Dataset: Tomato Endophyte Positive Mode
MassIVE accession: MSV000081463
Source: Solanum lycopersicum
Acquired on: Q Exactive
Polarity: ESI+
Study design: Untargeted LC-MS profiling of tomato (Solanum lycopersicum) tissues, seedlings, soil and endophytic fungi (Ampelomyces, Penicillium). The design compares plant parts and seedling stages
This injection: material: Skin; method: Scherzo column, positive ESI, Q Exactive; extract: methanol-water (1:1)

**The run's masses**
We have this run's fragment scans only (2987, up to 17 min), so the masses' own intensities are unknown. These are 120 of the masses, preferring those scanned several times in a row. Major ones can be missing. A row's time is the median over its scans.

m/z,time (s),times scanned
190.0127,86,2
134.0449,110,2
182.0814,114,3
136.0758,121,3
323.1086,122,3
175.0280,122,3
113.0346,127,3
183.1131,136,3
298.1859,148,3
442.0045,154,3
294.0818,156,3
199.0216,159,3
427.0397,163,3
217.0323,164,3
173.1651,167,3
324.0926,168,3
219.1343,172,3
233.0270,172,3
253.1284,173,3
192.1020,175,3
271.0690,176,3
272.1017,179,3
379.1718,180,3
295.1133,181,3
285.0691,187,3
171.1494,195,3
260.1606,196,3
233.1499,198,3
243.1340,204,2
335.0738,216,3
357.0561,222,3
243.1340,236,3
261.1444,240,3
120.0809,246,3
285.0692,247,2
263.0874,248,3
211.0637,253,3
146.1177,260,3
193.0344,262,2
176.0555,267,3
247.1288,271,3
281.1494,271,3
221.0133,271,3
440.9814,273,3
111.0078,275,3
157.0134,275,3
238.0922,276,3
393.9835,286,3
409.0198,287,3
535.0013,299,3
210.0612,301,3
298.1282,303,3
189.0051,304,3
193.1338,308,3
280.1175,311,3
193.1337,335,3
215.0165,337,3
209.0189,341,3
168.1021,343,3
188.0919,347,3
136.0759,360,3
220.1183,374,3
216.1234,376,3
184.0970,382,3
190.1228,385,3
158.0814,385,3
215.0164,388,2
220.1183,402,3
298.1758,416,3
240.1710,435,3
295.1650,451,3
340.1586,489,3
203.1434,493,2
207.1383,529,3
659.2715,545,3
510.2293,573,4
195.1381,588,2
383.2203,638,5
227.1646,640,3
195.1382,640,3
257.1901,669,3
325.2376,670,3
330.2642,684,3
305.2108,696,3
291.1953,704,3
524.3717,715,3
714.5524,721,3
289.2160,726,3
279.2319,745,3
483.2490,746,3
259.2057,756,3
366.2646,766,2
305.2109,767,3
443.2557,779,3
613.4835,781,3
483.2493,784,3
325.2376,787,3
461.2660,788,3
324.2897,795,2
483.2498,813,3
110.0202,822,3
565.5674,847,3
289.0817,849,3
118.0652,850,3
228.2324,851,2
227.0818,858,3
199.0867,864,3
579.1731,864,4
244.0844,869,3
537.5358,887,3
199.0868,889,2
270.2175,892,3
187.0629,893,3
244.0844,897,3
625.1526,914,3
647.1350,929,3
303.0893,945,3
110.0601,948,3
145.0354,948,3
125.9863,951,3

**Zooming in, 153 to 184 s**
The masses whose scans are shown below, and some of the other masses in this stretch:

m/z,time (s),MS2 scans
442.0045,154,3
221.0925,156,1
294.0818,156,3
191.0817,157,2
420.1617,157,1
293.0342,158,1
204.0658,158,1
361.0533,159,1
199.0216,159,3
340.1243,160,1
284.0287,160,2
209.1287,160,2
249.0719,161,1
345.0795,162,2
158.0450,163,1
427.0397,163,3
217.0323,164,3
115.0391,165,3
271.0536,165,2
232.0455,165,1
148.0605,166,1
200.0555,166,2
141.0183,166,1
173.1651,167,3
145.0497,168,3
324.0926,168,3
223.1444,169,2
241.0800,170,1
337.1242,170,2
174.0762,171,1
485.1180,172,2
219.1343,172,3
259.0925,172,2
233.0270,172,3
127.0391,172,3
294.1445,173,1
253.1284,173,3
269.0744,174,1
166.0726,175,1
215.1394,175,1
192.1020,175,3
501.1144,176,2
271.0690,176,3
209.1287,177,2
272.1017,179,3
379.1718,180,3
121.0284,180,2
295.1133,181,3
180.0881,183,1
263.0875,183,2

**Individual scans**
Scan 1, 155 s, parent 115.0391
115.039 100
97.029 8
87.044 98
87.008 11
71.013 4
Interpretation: Composition C5H7O3+; not identified further. Confidence 1.00.
Assigned peaks:
  71.013 C3H3O2+
  87.008 C3H3O3+
  87.044 C4H7O2+
  97.029 C5H5O2+
  115.039 precursor

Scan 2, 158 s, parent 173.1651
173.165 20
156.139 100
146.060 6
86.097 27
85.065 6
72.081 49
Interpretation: Ion C9H21N2O+, likely [M+H]+ of C9H20N2O; structure open. Confidence 0.97. Likely class: Carboximidic acids and derivatives.
Assigned peaks:
  72.081 C4H10N+
  85.065 C5H9O+
  86.097 C5H12N+
  156.139 C9H18NO+
  173.165 precursor

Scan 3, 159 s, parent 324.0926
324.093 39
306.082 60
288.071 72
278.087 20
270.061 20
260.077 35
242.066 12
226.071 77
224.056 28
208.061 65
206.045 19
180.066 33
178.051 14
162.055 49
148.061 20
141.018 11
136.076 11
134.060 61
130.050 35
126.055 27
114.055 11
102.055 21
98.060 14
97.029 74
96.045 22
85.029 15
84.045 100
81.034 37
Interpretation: Ion C11H18NO10+, likely [M+H]+ of C11H17NO10; structure open. Confidence 0.98. Likely class: Carboxylic acids and derivatives.
Assigned peaks:
  81.034 C5H5O+
  84.045 C4H6NO+
  85.029 C4H5O2+
  96.045 C5H6NO+
  97.029 C5H5O2+
  98.060 C5H8NO+
  102.055 C4H8NO2+
  114.055 C5H8NO2+
  126.055 C6H8NO2+
  130.050 C5H8NO3+
  134.060 C8H8NO+
  136.076 C8H10NO+
  141.018 C6H5O4+
  148.061 C5H10NO4+
  162.055 C9H8NO2+
  178.051 C9H8NO3+
  180.066 C9H10NO3+
  206.045 C10H8NO4+
  208.061 C10H10NO4+
  224.056 C10H10NO5+
  226.071 C10H12NO5+
  242.066 C10H12NO6+
  260.077 C10H14NO7+
  270.061 C11H12NO7+
  278.087 C10H16NO8+
  288.071 C11H14NO8+
  306.082 C11H16NO9+
  324.093 precursor
Structure candidates for C11H17NO10 [M+H]+, most likely first:
  O=C(O)CCC(NC(=O)C1OC(O)C(O)C(O)C1O)C(=O)O (in silico), p=0.12
  O=C(O)C(CCNC(=O)C1OC(O)C(O)C(O)C1O)C(=O)O, p=0.06
  something else, p=0.82

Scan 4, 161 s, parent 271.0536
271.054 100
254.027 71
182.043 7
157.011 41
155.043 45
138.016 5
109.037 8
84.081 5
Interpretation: Ion C8H12N2NaO7+, likely [M+Na]+ of C8H12N2O7; structure open. Confidence 0.99. Likely class: Carboxylic acids and derivatives.
Assigned peaks:
  84.081 C5H10N+
  109.037 C3H6N2NaO+
  138.016 C4H5NNaO3+
  155.043 C4H8N2NaO3+
  157.011 C4H6NaO5+
  182.043 C6H9NNaO4+
  254.027 C8H9NNaO7+
  271.054 precursor
Structure candidates for C8H12N2O7 [M+Na]+, most likely first:
  NC(=O)CC(NC(=O)COCC(=O)O)C(=O)O (in silico), p=0.08
  NC(=O)CC(NC(=O)C(O)CC(=O)O)C(=O)O (in silico), p=0.05
  something else, p=0.87

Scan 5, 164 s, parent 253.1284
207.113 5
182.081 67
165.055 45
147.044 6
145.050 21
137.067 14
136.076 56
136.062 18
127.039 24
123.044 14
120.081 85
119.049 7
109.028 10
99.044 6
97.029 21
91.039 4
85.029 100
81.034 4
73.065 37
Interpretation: Neutral losses: C6H12O6 to 73.065. Low-mass fragments fit 136.076 C8H10NO+, 120.081 C8H10N+, 73.065 C4H9O+. Formula: undetermined. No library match.

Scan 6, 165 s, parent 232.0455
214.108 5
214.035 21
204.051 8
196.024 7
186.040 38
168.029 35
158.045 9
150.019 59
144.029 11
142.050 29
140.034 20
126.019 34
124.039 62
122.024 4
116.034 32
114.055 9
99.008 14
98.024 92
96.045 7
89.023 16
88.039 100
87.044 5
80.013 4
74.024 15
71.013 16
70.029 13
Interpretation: Tentatively 2-[(3-carboxy-2-hydroxypropanoyl)amino]butanedioic acid, O=C(O)CC(O)C(=O)NC(CC(=O)O)C(=O)O or a related isomer (C8H11NO8, [M+H-H2O]+). Confidence 0.51. Likely class: Carboxylic acids and derivatives.
Assigned peaks:
  70.029 C3H4NO+
  71.013 C3H3O2+
  74.024 C2H4NO2+
  80.013 C4H2NO+
  87.044 C4H7O2+
  88.039 C3H6NO2+
  89.023 C3H5O3+
  96.045 C5H6NO+
  98.024 C4H4NO2+
  99.008 C4H3O3+
  114.055 C5H8NO2+
  116.034 C4H6NO3+
  122.024 C6H4NO2+
  124.039 C6H6NO2+
  126.019 C5H4NO3+
  140.034 C6H6NO3+
  142.050 C6H8NO3+
  144.029 C5H6NO4+
  150.019 C7H4NO3+
  158.045 C6H8NO4+
  168.029 C7H6NO4+
  186.040 C7H8NO5+
  196.024 C8H6NO5+
  204.051 C7H10NO6+
  214.035 C8H8NO6+
Structure candidates, most likely first:
  2-[(3-carboxy-2-hydroxypropanoyl)amino]butanedioic acid, O=C(O)CC(O)C(=O)NC(CC(=O)O)C(=O)O as [M+H-H2O]+, p=0.35
  2-(3-hydroxy-2,5-dioxopyrrolidin-1-yl)butanedioic acid, O=C(O)CC(C(=O)O)N1C(=O)CC(O)C1=O as [M+H]+, p=0.04
  something else, p=0.61

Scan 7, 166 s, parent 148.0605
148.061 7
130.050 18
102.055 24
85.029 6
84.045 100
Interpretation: [M+H]+ of glutamic acid (C5H9NO4); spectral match. NC(CCC(=O)O)C(=O)O No standard was run, so an isomer is possible. Class: Carboxylic acids and derivatives.
Assigned peaks:
  84.045 C4H6NO+
  85.029 C4H5O2+
  102.055 C4H8NO2+
  130.050 C5H8NO3+
  148.061 precursor

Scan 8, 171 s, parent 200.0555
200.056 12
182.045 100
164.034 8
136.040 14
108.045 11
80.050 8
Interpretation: Ion C8H10NO5+, likely [M+H]+ of C8H9NO5; structure open. Confidence 0.97.
Assigned peaks:
  80.050 C5H6N+
  108.045 C6H6NO+
  136.040 C7H6NO2+
  164.034 C8H6NO3+
  182.045 C8H8NO4+
  200.056 precursor
Structure candidates for C8H9NO5 [M+H]+, most likely first:
  3-hydroxy-4,5-bis(hydroxymethyl)pyridine-2-carboxylic acid, O=C(O)c1ncc(CO)c(CO)c1O, p=0.14
  something else, p=0.86

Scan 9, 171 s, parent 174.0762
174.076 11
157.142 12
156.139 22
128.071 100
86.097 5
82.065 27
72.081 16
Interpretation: Ion C7H12NO4+, likely [M+H]+ of C7H11NO4; structure open. Confidence 0.93. Likely class: Carboxylic acids and derivatives.
Assigned peaks:
  72.081 C4H10N+
  82.065 C5H8N+
  86.097 C5H12N+
  128.071 C6H10NO2+
  174.076 precursor

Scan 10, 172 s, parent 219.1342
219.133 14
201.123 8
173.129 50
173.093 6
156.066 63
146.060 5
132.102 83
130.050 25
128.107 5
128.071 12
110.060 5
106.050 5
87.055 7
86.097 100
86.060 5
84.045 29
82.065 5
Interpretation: Ion C9H19N2O4+, likely [M+H]+ of C9H18N2O4; structure open. Confidence 0.99. Likely class: Carboxylic acids and derivatives.
Assigned peaks:
  82.065 C5H8N+
  84.045 C4H6NO+
  86.060 C4H8NO+
  86.097 C5H12N+
  87.055 C3H7N2O+
  106.050 C3H8NO3+
  110.060 C6H8NO+
  128.071 C6H10NO2+
  128.107 C7H14NO+
  130.050 C5H8NO3+
  132.102 C6H14NO2+
  156.066 C7H10NO3+
  173.093 C7H13N2O3+
  173.129 C8H17N2O2+
  201.123 C9H17N2O3+
  219.133 precursor

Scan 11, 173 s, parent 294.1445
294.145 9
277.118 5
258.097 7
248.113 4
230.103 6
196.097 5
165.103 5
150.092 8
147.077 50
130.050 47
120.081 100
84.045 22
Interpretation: Formula C14H19N3O4, ion [M+H]+. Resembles Phe-Gln (NC(=O)CCC(NC(=O)C(N)Cc1ccccc1)C(=O)O) but not peak for peak; possibly an isomer. Compound class: Organic acids and derivatives / Carboxylic acids and derivatives.
Assigned peaks:
  84.045 C4H6NO+
  120.081 C8H10N+
  130.050 C5H8NO3+
  147.077 C5H11N2O3+
  165.103 C9H13N2O+
  277.118 C14H17N2O4+
  294.145 precursor

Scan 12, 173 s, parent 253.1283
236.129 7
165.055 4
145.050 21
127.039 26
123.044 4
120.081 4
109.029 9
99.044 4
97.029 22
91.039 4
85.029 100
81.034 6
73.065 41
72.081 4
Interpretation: Ion C10H21O7+, likely [M+H]+ of C10H20O7; structure open. Confidence 0.97.
Assigned peaks:
  73.065 C4H9O+
  81.034 C5H5O+
  85.029 C4H5O2+
  91.039 C3H7O3+
  97.029 C5H5O2+
  99.044 C5H7O2+
  109.029 C6H5O2+
  123.044 C7H7O2+
  127.039 C6H7O3+
  165.055 C9H9O3+

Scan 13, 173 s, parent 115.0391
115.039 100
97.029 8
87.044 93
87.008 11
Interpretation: Composition C5H7O3+; not identified further. Confidence 1.00.
Assigned peaks:
  87.008 C3H3O3+
  87.044 C4H7O2+
  97.029 C5H5O2+
  115.039 precursor

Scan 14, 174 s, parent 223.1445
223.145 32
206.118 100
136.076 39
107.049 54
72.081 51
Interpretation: Composition C12H19N2O2+; not identified further. Confidence 1.00. Likely class: Benzene and substituted derivatives.
Assigned peaks:
  72.081 C4H10N+
  107.049 C7H7O+
  136.076 C8H10NO+
  206.118 C12H16NO2+
  223.145 precursor

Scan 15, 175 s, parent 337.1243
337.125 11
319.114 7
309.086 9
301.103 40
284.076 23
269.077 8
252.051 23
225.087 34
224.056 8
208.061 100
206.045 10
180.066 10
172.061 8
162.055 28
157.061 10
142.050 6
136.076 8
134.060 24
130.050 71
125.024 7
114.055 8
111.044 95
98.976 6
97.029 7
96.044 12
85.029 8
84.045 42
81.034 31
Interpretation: Ion C12H21N2O9+, likely [M+H]+ of C12H20N2O9; structure open. Confidence 0.98. Likely class: Carboxylic acids and derivatives.
Assigned peaks:
  81.034 C5H5O+
  84.045 C4H6NO+
  85.029 C4H5O2+
  96.044 C5H6NO+
  97.029 C5H5O2+
  111.044 C6H7O2+
  114.055 C5H8NO2+
  125.024 C6H5O3+
  130.050 C5H8NO3+
  134.060 C8H8NO+
  136.076 C8H10NO+
  142.050 C6H8NO3+
  157.061 C6H9N2O3+
  162.055 C9H8NO2+
  172.061 C7H10NO4+
  180.066 C9H10NO3+
  206.045 C10H8NO4+
  208.061 C10H10NO4+
  224.056 C10H10NO5+
  225.087 C10H13N2O4+
  252.051 C11H10NO6+
  269.077 C11H13N2O6+
  284.076 C12H14NO7+
  301.103 C12H17N2O7+
  319.114 C12H19N2O8+
  337.125 precursor

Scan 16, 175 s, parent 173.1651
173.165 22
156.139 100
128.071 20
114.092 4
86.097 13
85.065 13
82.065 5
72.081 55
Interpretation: Ion C9H21N2O+, likely [M+H]+ of C9H20N2O; structure open. Confidence 0.99.
Assigned peaks:
  72.081 C4H10N+
  82.065 C5H8N+
  85.065 C5H9O+
  86.097 C5H12N+
  114.092 C6H12NO+
  156.139 C9H18NO+
  173.165 precursor

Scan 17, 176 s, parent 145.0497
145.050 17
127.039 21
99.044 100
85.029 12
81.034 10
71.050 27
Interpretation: Composition C6H9O4+; not identified further. Confidence 1.00.
Assigned peaks:
  71.050 C4H7O+
  81.034 C5H5O+
  85.029 C4H5O2+
  99.044 C5H7O2+
  127.039 C6H7O3+
  145.050 precursor

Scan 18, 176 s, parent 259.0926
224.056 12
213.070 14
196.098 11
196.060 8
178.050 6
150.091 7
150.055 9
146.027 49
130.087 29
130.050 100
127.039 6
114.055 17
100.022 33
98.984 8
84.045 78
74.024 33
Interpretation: Composition C10H15N2O6+; not identified further. This scan alone may not settle the call. Confidence 0.97.
Assigned peaks:
  74.024 C2H4NO2+
  84.045 C4H6NO+
  114.055 C5H8NO2+
  127.039 C6H7O3+
  130.050 C5H8NO3+
  130.087 C6H12NO2+
  150.055 C8H8NO2+
  150.091 C9H12NO+
  178.050 C9H8NO3+
  196.060 C9H10NO4+
  224.056 C10H10NO5+

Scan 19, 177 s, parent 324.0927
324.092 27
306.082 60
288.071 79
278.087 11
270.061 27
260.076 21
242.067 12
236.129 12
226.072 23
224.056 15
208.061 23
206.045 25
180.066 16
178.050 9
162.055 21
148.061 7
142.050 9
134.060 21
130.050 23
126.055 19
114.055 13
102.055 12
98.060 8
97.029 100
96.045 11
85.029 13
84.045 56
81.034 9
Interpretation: Ion C11H18NO10+, likely [M+H]+ of C11H17NO10; structure open. Confidence 0.98. Likely class: Carboxylic acids and derivatives.
Assigned peaks:
  81.034 C5H5O+
  84.045 C4H6NO+
  85.029 C4H5O2+
  96.045 C5H6NO+
  97.029 C5H5O2+
  98.060 C5H8NO+
  102.055 C4H8NO2+
  114.055 C5H8NO2+
  126.055 C6H8NO2+
  130.050 C5H8NO3+
  134.060 C8H8NO+
  142.050 C6H8NO3+
  148.061 C5H10NO4+
  162.055 C9H8NO2+
  178.050 C9H8NO3+
  180.066 C9H10NO3+
  206.045 C10H8NO4+
  208.061 C10H10NO4+
  224.056 C10H10NO5+
  226.072 C10H12NO5+
  242.067 C10H12NO6+
  260.076 C10H14NO7+
  270.061 C11H12NO7+
  278.087 C10H16NO8+
  288.071 C11H14NO8+
  306.082 C11H16NO9+
  324.092 precursor
Structure candidates for C11H17NO10 [M+H]+, most likely first:
  O=C(O)CCC(NC(=O)C1OC(O)C(O)C(O)C1O)C(=O)O (in silico), p=0.12
  O=C(O)C(CCNC(=O)C1OC(O)C(O)C(O)C1O)C(=O)O, p=0.06
  something else, p=0.82

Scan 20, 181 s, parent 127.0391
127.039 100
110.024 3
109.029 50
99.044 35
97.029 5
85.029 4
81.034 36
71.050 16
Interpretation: Composition C6H7O3+; not identified further. Confidence 1.00.
Assigned peaks:
  71.050 C4H7O+
  81.034 C5H5O+
  85.029 C4H5O2+
  97.029 C5H5O2+
  99.044 C5H7O2+
  109.029 C6H5O2+
  127.039 precursor

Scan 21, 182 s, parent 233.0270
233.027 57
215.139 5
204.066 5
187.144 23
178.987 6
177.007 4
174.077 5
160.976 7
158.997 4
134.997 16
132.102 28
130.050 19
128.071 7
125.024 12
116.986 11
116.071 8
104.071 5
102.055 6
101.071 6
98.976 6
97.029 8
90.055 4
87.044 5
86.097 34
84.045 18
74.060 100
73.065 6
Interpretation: Formula: undetermined. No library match.

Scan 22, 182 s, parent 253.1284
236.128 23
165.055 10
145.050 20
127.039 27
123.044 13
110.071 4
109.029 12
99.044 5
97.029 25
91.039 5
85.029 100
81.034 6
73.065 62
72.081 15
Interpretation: Ion C10H21O7+, likely [M+H]+ of C10H20O7; structure open. Confidence 0.95.
Assigned peaks:
  73.065 C4H9O+
  81.034 C5H5O+
  85.029 C4H5O2+
  91.039 C3H7O3+
  97.029 C5H5O2+
  99.044 C5H7O2+
  109.029 C6H5O2+
  123.044 C7H7O2+
  127.039 C6H7O3+
  165.055 C9H9O3+

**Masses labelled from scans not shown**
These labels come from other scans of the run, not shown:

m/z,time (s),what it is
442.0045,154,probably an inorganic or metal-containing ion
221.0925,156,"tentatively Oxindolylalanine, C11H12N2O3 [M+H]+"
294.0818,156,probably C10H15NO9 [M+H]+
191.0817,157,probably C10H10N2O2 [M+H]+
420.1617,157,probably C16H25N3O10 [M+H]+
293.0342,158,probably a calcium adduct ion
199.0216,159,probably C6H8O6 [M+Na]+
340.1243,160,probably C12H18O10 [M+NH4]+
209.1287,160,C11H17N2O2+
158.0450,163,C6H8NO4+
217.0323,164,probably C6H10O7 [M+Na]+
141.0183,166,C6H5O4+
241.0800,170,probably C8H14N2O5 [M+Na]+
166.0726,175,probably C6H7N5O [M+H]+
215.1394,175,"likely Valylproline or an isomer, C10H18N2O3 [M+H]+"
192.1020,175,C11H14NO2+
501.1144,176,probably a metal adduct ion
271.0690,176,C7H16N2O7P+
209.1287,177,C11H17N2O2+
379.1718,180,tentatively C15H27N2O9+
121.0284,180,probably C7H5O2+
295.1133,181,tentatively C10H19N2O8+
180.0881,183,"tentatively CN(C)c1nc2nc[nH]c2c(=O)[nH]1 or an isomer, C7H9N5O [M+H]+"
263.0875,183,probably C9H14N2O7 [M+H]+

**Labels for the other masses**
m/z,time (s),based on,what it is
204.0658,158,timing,probably [M+H-NH3]+ of the molecule that gives 221.0925 (tentatively Oxindolylalanine)
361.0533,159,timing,probably [M+K]+ of the molecule that gives 340.1243 (C12H18O10)
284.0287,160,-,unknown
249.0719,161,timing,probably [M+H]+ of the molecule that gives 271.0536 (C8H12N2O7)
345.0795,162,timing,probably [M+Na]+ of the molecule that gives 340.1243 (C12H18O10)
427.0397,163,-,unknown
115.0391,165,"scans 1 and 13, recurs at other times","C5H7O3+ (perhaps background, or a peak's tail)"
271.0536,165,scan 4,probably C8H12N2O7 [M+Na]+
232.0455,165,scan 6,"tentatively 2-[(3-carboxy-2-hydroxypropanoyl)amino]butanedioic acid or an isomer, C8H11NO8 [M+H-H2O]+"
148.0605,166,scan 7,"putatively glutamic acid, C5H9NO4 [M+H]+"
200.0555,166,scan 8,probably C8H9NO5 [M+H]+
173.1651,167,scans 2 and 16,probably C9H20N2O [M+H]+
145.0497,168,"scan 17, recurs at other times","C6H9O4+ (perhaps background, or a peak's tail)"
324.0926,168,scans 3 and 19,probably C11H17NO10 [M+H]+
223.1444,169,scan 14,C12H19N2O2+
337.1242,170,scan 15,probably C12H20N2O9 [M+H]+
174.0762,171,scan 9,probably C7H11NO4 [M+H]+
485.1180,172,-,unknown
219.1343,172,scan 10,probably C9H18N2O4 [M+H]+
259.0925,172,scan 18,probably C10H15N2O6+
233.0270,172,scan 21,unknown
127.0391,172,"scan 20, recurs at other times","C6H7O3+ (perhaps background, or a peak's tail)"
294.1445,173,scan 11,"tentatively Phe-Gln or an isomer, C14H19N3O4 [M+H]+"
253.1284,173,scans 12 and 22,probably C10H20O7 [M+H]+
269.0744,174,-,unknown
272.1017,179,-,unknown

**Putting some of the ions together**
- At 156 s, 2 masses probably come from one molecule, tentatively Oxindolylalanine (C11H12N2O3): 221.0925 [M+H]+ and 204.0658 [M+H-NH3]+.
- At 160 s, 3 masses probably come from one molecule, C12H18O10: 340.1243 [M+NH4]+, 345.0795 [M+Na]+ and 361.0533 [M+K]+.
- At 165 s, 2 masses probably come from one molecule, C8H12N2O7: 271.0536 [M+Na]+ and 249.0719 [M+H]+.